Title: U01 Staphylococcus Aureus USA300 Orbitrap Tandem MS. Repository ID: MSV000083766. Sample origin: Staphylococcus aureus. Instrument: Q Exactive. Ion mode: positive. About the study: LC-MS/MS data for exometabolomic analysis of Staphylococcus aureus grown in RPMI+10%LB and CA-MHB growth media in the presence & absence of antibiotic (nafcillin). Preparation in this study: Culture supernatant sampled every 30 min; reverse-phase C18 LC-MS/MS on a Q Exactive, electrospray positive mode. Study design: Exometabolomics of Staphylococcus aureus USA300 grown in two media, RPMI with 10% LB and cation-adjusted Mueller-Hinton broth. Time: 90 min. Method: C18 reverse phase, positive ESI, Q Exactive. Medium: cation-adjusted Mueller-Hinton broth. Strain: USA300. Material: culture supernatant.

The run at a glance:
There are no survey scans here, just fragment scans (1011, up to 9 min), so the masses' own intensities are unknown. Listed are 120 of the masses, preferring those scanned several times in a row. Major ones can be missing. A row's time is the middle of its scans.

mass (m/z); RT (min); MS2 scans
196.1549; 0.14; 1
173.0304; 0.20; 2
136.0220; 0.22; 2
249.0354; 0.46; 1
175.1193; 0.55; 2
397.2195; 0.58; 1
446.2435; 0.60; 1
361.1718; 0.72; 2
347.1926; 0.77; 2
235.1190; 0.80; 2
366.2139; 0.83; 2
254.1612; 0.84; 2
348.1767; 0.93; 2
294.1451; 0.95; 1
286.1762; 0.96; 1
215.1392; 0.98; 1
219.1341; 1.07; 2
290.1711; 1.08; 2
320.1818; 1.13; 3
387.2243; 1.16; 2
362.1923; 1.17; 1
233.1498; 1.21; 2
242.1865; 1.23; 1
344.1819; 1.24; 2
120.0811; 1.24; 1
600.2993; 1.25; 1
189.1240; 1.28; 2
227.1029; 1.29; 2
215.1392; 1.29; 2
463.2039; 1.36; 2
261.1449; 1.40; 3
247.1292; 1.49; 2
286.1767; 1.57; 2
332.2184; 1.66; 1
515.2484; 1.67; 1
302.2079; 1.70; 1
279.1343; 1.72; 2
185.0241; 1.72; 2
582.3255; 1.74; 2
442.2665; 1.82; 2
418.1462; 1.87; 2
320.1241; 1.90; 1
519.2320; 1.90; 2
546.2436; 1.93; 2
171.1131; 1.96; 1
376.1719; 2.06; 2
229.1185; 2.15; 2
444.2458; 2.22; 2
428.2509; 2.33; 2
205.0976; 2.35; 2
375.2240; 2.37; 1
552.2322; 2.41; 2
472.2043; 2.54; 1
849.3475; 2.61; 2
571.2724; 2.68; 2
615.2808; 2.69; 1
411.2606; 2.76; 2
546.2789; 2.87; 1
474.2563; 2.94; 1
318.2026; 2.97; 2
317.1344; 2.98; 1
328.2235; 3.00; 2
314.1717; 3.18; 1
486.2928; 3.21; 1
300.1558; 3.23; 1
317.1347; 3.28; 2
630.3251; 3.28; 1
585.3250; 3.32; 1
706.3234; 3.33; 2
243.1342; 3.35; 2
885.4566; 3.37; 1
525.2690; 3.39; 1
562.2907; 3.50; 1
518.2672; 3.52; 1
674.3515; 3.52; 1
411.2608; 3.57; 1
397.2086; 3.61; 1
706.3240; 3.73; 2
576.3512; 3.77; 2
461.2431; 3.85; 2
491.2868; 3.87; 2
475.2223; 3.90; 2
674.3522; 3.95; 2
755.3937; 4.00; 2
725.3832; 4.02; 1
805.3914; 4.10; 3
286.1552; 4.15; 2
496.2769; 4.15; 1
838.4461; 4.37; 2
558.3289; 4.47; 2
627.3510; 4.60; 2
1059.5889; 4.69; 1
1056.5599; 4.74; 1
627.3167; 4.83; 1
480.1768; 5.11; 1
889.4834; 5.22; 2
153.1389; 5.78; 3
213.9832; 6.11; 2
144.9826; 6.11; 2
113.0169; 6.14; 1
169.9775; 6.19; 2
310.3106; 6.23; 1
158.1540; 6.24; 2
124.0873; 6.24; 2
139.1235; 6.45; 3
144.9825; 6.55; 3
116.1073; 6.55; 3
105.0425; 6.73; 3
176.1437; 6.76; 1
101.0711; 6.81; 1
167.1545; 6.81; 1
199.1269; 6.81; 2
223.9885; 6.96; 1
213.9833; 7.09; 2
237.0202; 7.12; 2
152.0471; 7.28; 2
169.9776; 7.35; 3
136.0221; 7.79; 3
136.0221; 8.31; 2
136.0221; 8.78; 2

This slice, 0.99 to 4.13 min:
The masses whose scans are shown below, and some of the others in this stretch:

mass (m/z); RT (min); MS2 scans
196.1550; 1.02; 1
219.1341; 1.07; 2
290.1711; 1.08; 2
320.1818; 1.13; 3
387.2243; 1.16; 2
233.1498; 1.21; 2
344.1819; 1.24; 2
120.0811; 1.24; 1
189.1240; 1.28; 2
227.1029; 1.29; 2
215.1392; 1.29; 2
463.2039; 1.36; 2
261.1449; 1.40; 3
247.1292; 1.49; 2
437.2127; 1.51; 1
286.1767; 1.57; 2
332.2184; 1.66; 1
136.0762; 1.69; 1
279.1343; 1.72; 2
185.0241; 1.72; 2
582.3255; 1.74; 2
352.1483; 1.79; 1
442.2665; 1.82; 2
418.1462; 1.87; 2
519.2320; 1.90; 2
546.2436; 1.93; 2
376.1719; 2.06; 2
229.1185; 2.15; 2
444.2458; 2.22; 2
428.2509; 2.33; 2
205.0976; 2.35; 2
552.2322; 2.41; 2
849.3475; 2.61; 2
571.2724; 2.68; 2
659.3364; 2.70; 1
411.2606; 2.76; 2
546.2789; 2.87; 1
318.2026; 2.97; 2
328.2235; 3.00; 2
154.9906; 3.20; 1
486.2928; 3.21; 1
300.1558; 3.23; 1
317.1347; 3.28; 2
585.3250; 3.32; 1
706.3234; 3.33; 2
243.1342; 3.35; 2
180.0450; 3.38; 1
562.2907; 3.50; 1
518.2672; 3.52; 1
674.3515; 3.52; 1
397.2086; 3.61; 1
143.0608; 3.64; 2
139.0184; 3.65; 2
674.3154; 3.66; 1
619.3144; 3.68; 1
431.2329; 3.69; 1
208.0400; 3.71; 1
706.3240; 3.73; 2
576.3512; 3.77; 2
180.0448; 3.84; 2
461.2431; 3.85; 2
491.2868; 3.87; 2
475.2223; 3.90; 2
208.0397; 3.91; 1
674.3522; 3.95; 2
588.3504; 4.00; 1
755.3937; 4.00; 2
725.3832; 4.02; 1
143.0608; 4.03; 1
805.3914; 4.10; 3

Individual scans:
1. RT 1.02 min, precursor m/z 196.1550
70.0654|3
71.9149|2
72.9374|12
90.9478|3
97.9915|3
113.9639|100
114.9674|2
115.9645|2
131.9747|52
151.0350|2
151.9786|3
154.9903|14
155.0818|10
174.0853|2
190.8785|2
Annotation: Reads as inorganic or metal-containing ion. Estimated probability 0.80.

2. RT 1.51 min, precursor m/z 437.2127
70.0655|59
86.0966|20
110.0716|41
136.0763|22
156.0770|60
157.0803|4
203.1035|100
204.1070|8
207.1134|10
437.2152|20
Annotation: Likely formula C19H30N6O7 ([M+H-H2O]+, ion C19H29N6O6+). This scan alone may not settle the call. Estimated probability 0.72.
Structure candidates for C19H30N6O7 [M+H-H2O]+, most likely first:
- CCC(C)C(NC(=O)CNC(=O)C(N)CCC(=O)O)C(=O)NC(Cc1cnc[nH]1)C(=O)O (in silico) 0.10
- something else 0.90
Fragment ions:
- 70.0655 = C4H8N+
- 86.0966 = C5H12N+
- 110.0716 = C5H8N3+
- 136.0763 = C8H10NO+
- 156.0770 = C6H10N3O2+
- 207.1134 = C11H15N2O2+
- 437.2152 = precursor

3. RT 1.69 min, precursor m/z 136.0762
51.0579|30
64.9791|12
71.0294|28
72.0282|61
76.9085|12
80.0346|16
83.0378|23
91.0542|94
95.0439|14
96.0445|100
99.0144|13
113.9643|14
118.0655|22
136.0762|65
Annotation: The ion is C8H10NO+. Possibly formed in the source.

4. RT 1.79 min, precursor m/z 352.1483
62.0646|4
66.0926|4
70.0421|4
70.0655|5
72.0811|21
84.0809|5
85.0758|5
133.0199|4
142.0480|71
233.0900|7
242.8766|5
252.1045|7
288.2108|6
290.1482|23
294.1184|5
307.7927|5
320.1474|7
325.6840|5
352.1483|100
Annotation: Likely formula C14H23N3O6 ([M+Na]+, ion C14H23N3NaO6+). This scan alone may not settle the call. Estimated probability 0.91.
Structure candidates for C14H23N3O6 [M+Na]+, most likely first:
- CC(C)C(NC(=O)C1CCC(=O)N1)C(=O)NC(C(=O)O)C(C)O (in silico) 0.10
- something else 0.90
Fragment ions:
- 70.0655 = C4H8N+
- 72.0811 = C4H10N+
- 84.0809 = C5H10N+
- 85.0758 = C4H9N2+
- 142.0480 = C4H9NNaO3+
- 233.0900 = C10H14N2NaO3+
- 290.1482 = C13H21N3NaO3+
- 352.1483 = precursor

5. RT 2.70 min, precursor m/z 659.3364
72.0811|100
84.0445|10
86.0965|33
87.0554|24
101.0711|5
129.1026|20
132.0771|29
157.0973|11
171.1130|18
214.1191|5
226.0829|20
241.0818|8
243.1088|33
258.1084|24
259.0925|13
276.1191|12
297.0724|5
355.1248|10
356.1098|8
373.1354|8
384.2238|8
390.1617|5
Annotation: Likely formula C27H46N8O11 ([M+H]+, ion C27H47N8O11+). Estimated probability 0.77.
Fragment ions:
- 72.0811 = C4H10N+
- 84.0445 = C4H6NO+
- 86.0965 = C5H12N+
- 87.0554 = C3H7N2O+
- 101.0711 = C4H9N2O+
- 129.1026 = C6H13N2O+
- 132.0771 = C4H10N3O2+
- 157.0973 = C7H13N2O2+
- 171.1130 = C8H15N2O2+
- 214.1191 = C9H16N3O3+
- 226.0829 = C9H12N3O4+
- 241.0818 = C10H13N2O5+
- 258.1084 = C10H16N3O5+
- 259.0925 = C10H15N2O6+
- 276.1191 = C10H18N3O6+
- 297.0724 = C12H13N2O7+
- 373.1354 = C14H21N4O8+
- 390.1617 = C14H24N5O8+

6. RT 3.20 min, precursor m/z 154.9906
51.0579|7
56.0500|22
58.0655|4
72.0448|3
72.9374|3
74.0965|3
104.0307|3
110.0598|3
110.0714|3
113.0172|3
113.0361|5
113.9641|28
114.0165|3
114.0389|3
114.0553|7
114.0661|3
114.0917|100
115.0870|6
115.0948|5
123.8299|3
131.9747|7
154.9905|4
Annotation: Likely iron adduct ion: FeC4H7N2O+. This scan alone may not settle the call. Estimated probability 0.90.

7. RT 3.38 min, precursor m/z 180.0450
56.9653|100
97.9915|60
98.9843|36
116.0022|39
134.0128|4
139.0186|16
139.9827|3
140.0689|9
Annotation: Likely calcium adduct ion: CaC6H10N3O+. Estimated probability 0.73.

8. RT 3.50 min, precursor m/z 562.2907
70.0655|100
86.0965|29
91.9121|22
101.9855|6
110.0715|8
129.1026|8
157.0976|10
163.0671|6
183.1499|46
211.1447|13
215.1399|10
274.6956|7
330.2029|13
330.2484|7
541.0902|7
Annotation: Likely formula C24H43N5O8S ([M+H]+, ion C24H44N5O8S+). Estimated probability 0.83.
Fragment ions:
- 70.0655 = C4H8N+
- 86.0965 = C5H12N+
- 110.0715 = C5H8N3+
- 129.1026 = C6H13N2O+
- 157.0976 = C7H13N2O2+
- 183.1499 = C10H19N2O+
- 211.1447 = C11H19N2O2+
- 215.1399 = C10H19N2O3+
- 330.2029 = C15H28N3O5+

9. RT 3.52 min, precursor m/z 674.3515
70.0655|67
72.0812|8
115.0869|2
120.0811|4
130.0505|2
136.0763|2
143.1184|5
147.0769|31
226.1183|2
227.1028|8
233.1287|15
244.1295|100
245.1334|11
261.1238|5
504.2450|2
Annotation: [M+H]+ of C32H47N7O9; a weak lead is CC(N)C(=O)NC(C(=O)N1CCCC1C(=O)NC(Cc1ccc(O)cc1)C(=O)N1CCCC1C(=O)NC(CCC(N)=O)C(=O)O)C(C)C or something close to it. Estimated probability 0.56. Class: Carboxylic acids and derivatives.
Fragment ions:
- 70.0655 = C4H8N+
- 72.0812 = C4H10N+
- 120.0811 = C8H10N+
- 143.1184 = C7H15N2O+
- 147.0769 = C5H11N2O3+
- 227.1028 = C10H15N2O4+
- 233.1287 = C13H17N2O2+
- 244.1295 = C10H18N3O4+
- 261.1238 = C14H17N2O3+

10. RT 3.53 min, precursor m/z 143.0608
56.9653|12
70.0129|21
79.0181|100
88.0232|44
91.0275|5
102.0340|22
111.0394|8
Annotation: Fragments with one fitting formula: 102.0340 C7H4N+. No confident formula. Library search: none.

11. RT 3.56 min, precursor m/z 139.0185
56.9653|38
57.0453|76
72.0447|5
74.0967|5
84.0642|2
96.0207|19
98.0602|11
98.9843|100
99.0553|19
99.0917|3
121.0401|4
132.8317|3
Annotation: Fragments with one fitting formula: 57.0453 C2H5N2+. No confident formula. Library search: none.

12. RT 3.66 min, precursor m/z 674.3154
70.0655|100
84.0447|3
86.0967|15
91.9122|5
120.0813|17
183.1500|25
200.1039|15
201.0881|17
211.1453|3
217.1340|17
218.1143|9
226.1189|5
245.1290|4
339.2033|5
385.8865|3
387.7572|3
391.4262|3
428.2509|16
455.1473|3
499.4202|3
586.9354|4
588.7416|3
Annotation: Likely formula C28H47N7O10S ([M+H]+, ion C28H48N7O10S+). This scan alone may not settle the call. Estimated probability 0.79.
Fragment ions:
- 70.0655 = C4H8N+
- 86.0967 = C5H12N+
- 120.0813 = C8H10N+
- 183.1500 = C10H19N2O+
- 200.1039 = C8H14N3O3+
- 217.1340 = C13H17N2O+
- 218.1143 = C8H16N3O4+
- 226.1189 = C10H16N3O3+
- 245.1290 = C14H17N2O2+

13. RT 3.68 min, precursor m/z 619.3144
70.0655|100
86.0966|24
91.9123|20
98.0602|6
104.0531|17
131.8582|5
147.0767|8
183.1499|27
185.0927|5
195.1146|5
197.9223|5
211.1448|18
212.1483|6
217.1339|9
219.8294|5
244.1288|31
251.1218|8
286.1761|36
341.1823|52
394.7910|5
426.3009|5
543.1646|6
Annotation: Fragments with one fitting formula: 147.0767 C5H11N2O3+, 98.0602 C5H8NO+, 86.0966 C5H12N+, 70.0655 C4H8N+. No confident formula. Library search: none.

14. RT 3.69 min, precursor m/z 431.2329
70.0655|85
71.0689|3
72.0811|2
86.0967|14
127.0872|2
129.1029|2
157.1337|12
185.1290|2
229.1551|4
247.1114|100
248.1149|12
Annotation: Likely formula C19H34N4O5S ([M+H]+, ion C19H35N4O5S+). Estimated probability 1.00. Class: Polypeptides.
Structure candidates for C19H34N4O5S [M+H]+, most likely first:
- CCC(C)C(NC(=O)C(C)N)C(=O)N1CCCC1C(=O)NC(CCSC)C(=O)O 0.26
- CSCCC(NC(=O)C1CCCN1C(=O)C(CC(C)C)NC(=O)C(C)N)C(=O)O 0.16
- something else 0.58
Fragment ions:
- 70.0655 = C4H8N+
- 86.0967 = C5H12N+
- 157.1337 = C8H17N2O+
- 247.1114 = C10H19N2O3S+

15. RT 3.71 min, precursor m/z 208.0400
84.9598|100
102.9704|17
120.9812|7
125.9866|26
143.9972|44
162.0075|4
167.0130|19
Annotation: Likely calcium adduct ion: CaC7H10N3O2+. Estimated probability 0.60.

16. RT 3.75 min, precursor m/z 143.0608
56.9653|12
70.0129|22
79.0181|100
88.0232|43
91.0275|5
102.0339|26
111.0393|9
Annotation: Fragments with one fitting formula: 102.0339 C7H4N+. No confident formula. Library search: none.

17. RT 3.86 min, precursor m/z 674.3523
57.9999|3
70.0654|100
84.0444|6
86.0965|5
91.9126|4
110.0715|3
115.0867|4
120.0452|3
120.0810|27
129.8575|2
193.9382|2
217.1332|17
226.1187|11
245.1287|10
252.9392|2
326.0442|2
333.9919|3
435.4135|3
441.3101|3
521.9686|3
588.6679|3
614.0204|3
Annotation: [M+H]+ of C32H47N7O9; a weak lead is CC(C)C(NC(=O)C(CO)NC(=O)C(CCC(N)=O)NC(=O)C1CCCN1C(=O)C1CCCN1C(=O)C(N)Cc1ccccc1)C(=O)O or something close to it. Estimated probability 0.67.
Fragment ions:
- 70.0654 = C4H8N+
- 84.0444 = C4H6NO+
- 86.0965 = C5H12N+
- 115.0867 = C5H11N2O+
- 120.0810 = C8H10N+
- 217.1332 = C13H17N2O+
- 226.1187 = C10H16N3O3+
- 245.1287 = C14H17N2O2+

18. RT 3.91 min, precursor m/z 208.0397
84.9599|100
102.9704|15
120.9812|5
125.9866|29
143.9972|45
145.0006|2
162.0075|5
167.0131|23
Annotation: Likely calcium adduct ion: CaC7H10N3O2+. Estimated probability 0.60.

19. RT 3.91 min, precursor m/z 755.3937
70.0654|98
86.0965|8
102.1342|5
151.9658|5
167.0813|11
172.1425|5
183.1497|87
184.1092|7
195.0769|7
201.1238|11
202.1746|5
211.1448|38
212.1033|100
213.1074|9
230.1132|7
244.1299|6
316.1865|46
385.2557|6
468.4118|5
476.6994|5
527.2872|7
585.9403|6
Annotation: Likely formula C33H54N8O12 ([M+H]+, ion C33H55N8O12+). Estimated probability 0.83.
Fragment ions:
- 70.0654 = C4H8N+
- 86.0965 = C5H12N+
- 167.0813 = C8H11N2O2+
- 183.1497 = C10H19N2O+
- 184.1092 = C8H14N3O2+
- 195.0769 = C9H11N2O3+
- 201.1238 = C9H17N2O3+
- 211.1448 = C11H19N2O2+
- 212.1033 = C9H14N3O3+
- 230.1132 = C9H16N3O4+
- 244.1299 = C10H18N3O4+
- 316.1865 = C14H26N3O5+

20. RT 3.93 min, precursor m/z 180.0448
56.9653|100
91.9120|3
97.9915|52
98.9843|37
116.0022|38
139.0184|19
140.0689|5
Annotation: Likely calcium adduct ion: CaC6H10N3O+. Estimated probability 0.73.

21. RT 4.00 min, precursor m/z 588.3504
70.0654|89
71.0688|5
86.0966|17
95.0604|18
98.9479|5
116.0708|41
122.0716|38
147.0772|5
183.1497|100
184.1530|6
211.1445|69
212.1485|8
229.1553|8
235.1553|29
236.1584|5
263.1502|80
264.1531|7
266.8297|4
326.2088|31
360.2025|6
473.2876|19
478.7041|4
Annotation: Likely formula C29H45N7O6 ([M+H]+, ion C29H46N7O6+). Estimated probability 0.70.
Fragment ions:
- 70.0654 = C4H8N+
- 86.0966 = C5H12N+
- 95.0604 = C5H7N2+
- 116.0708 = C5H10NO2+
- 122.0716 = C6H8N3+
- 147.0772 = C5H11N2O3+
- 183.1497 = C10H19N2O+
- 211.1445 = C11H19N2O2+
- 229.1553 = C11H21N2O3+
- 360.2025 = C18H26N5O3+
- 473.2876 = C24H37N6O4+

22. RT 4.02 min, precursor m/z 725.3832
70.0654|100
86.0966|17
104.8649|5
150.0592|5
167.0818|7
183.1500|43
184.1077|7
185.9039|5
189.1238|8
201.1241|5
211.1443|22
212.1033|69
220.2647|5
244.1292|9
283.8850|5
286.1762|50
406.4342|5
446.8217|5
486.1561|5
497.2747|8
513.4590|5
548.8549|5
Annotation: Ion formula probably C32H53N8O11+. Estimated probability 0.79.
Fragment ions:
- 70.0654 = C4H8N+
- 86.0966 = C5H12N+
- 167.0818 = C8H11N2O2+
- 183.1500 = C10H19N2O+
- 184.1077 = C8H14N3O2+
- 189.1238 = C8H17N2O3+
- 201.1241 = C9H17N2O3+
- 211.1443 = C11H19N2O2+
- 212.1033 = C9H14N3O3+
- 244.1292 = C10H18N3O4+
- 286.1762 = C13H24N3O4+

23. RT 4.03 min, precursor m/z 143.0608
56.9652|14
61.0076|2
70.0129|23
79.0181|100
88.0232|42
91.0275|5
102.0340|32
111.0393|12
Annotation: Fragments with one fitting formula: 102.0340 C7H4N+. No confident formula. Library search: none.

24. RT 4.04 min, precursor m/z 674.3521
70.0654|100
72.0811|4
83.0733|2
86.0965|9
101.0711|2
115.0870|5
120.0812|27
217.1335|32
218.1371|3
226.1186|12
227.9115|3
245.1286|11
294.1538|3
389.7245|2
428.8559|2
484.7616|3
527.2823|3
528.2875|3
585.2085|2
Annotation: [M+H]+ of C32H47N7O9; a weak lead is CC(C)C(NC(=O)C(CO)NC(=O)C(CCC(N)=O)NC(=O)C1CCCN1C(=O)C1CCCN1C(=O)C(N)Cc1ccccc1)C(=O)O or something close to it. Estimated probability 0.69. Class: Polypeptides.
Fragment ions:
- 70.0654 = C4H8N+
- 86.0965 = C5H12N+
- 115.0870 = C5H11N2O+
- 120.0812 = C8H10N+
- 217.1335 = C13H17N2O+
- 226.1186 = C10H16N3O3+
- 245.1286 = C14H17N2O2+

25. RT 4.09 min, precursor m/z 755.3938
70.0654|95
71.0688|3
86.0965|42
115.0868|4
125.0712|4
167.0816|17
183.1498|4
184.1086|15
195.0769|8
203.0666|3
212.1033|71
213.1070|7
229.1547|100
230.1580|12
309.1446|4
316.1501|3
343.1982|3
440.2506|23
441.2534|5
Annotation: Likely formula C33H54N8O12 ([M+H]+, ion C33H55N8O12+). Estimated probability 0.88.
Fragment ions:
- 70.0654 = C4H8N+
- 86.0965 = C5H12N+
- 115.0868 = C5H11N2O+
- 167.0816 = C8H11N2O2+
- 184.1086 = C8H14N3O2+
- 195.0769 = C9H11N2O3+
- 212.1033 = C9H14N3O3+
- 229.1547 = C11H21N2O3+

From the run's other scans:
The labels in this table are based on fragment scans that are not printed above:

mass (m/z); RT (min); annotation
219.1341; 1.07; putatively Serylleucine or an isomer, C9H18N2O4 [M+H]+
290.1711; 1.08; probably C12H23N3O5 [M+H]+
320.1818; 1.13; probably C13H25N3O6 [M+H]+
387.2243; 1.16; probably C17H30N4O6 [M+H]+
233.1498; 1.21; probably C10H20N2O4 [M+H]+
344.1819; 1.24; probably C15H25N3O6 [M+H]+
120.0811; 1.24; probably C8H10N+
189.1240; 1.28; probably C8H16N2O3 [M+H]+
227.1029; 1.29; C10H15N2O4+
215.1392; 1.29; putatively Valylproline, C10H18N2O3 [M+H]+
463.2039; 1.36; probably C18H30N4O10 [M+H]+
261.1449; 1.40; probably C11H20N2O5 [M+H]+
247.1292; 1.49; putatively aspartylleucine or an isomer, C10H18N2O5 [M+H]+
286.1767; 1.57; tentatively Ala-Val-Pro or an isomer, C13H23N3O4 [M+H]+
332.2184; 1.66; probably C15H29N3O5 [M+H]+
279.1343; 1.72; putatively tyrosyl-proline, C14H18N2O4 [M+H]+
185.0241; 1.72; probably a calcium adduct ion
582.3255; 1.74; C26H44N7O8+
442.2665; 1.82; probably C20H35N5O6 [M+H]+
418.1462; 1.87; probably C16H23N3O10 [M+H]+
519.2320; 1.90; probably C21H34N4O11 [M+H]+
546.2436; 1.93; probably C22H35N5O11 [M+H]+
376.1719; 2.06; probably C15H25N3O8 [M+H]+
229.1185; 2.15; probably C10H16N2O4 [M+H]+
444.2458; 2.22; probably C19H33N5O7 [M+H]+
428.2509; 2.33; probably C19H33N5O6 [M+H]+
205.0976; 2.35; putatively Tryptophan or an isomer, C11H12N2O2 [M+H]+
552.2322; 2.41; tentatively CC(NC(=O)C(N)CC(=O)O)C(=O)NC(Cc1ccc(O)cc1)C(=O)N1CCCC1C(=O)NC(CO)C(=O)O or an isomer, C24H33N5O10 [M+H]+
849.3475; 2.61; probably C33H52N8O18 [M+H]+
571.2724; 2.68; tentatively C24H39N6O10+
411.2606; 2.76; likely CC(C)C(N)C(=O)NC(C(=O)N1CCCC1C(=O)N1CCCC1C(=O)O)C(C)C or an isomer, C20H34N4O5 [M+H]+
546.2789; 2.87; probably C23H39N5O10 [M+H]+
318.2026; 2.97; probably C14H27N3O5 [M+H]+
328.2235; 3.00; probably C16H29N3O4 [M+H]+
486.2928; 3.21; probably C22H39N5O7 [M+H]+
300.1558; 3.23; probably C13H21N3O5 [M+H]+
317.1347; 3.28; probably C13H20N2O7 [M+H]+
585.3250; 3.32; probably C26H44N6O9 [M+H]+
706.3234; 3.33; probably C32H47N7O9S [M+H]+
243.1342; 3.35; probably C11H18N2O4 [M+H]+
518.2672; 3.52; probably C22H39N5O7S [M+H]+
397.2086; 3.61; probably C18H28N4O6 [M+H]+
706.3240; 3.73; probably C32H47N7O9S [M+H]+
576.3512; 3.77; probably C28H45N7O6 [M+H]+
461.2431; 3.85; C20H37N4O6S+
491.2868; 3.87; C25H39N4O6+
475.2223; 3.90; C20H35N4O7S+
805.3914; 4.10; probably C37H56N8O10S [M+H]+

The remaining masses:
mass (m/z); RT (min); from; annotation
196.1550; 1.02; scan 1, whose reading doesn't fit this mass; unassigned
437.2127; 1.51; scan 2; probably C19H30N6O7 [M+H-H2O]+
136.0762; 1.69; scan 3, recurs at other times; probably C8H10NO+ (perhaps background, or a peak's tail)
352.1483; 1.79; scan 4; probably C14H23N3O6 [M+Na]+
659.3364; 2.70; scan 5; probably C27H46N8O11 [M+H]+
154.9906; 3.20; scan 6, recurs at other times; probably an iron adduct ion (perhaps background, or a peak's tail)
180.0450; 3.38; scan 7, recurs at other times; probably a calcium adduct ion (perhaps background, or a peak's tail)
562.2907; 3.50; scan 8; probably C24H43N5O8S [M+H]+
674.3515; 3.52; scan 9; tentatively CC(N)C(=O)NC(C(=O)N1CCCC1C(=O)NC(Cc1ccc(O)cc1)C(=O)N1CCCC1C(=O)NC(CCC(N)=O)C(=O)O)C(C)C or an isomer, C32H47N7O9 [M+H]+
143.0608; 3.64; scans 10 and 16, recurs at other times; unassigned (perhaps background, or a peak's tail)
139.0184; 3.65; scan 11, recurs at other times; unassigned (perhaps background, or a peak's tail)
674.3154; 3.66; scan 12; probably C28H47N7O10S [M+H]+
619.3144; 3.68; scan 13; unassigned
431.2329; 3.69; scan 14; probably C19H34N4O5S [M+H]+
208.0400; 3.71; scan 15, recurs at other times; probably a calcium adduct ion (perhaps background, or a peak's tail)
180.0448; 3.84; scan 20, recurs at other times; probably a calcium adduct ion (perhaps background, or a peak's tail)
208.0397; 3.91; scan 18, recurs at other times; probably a calcium adduct ion (perhaps background, or a peak's tail)
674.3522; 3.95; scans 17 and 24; tentatively CC(C)C(NC(=O)C(CO)NC(=O)C(CCC(N)=O)NC(=O)C1CCCN1C(=O)C1CCCN1C(=O)C(N)Cc1ccccc1)C(=O)O or an isomer, C32H47N7O9 [M+H]+
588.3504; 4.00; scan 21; probably C29H45N7O6 [M+H]+
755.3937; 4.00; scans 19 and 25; probably C33H54N8O12 [M+H]+
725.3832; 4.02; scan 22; tentatively C32H53N8O11+
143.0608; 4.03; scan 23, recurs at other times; unassigned (perhaps background, or a peak's tail)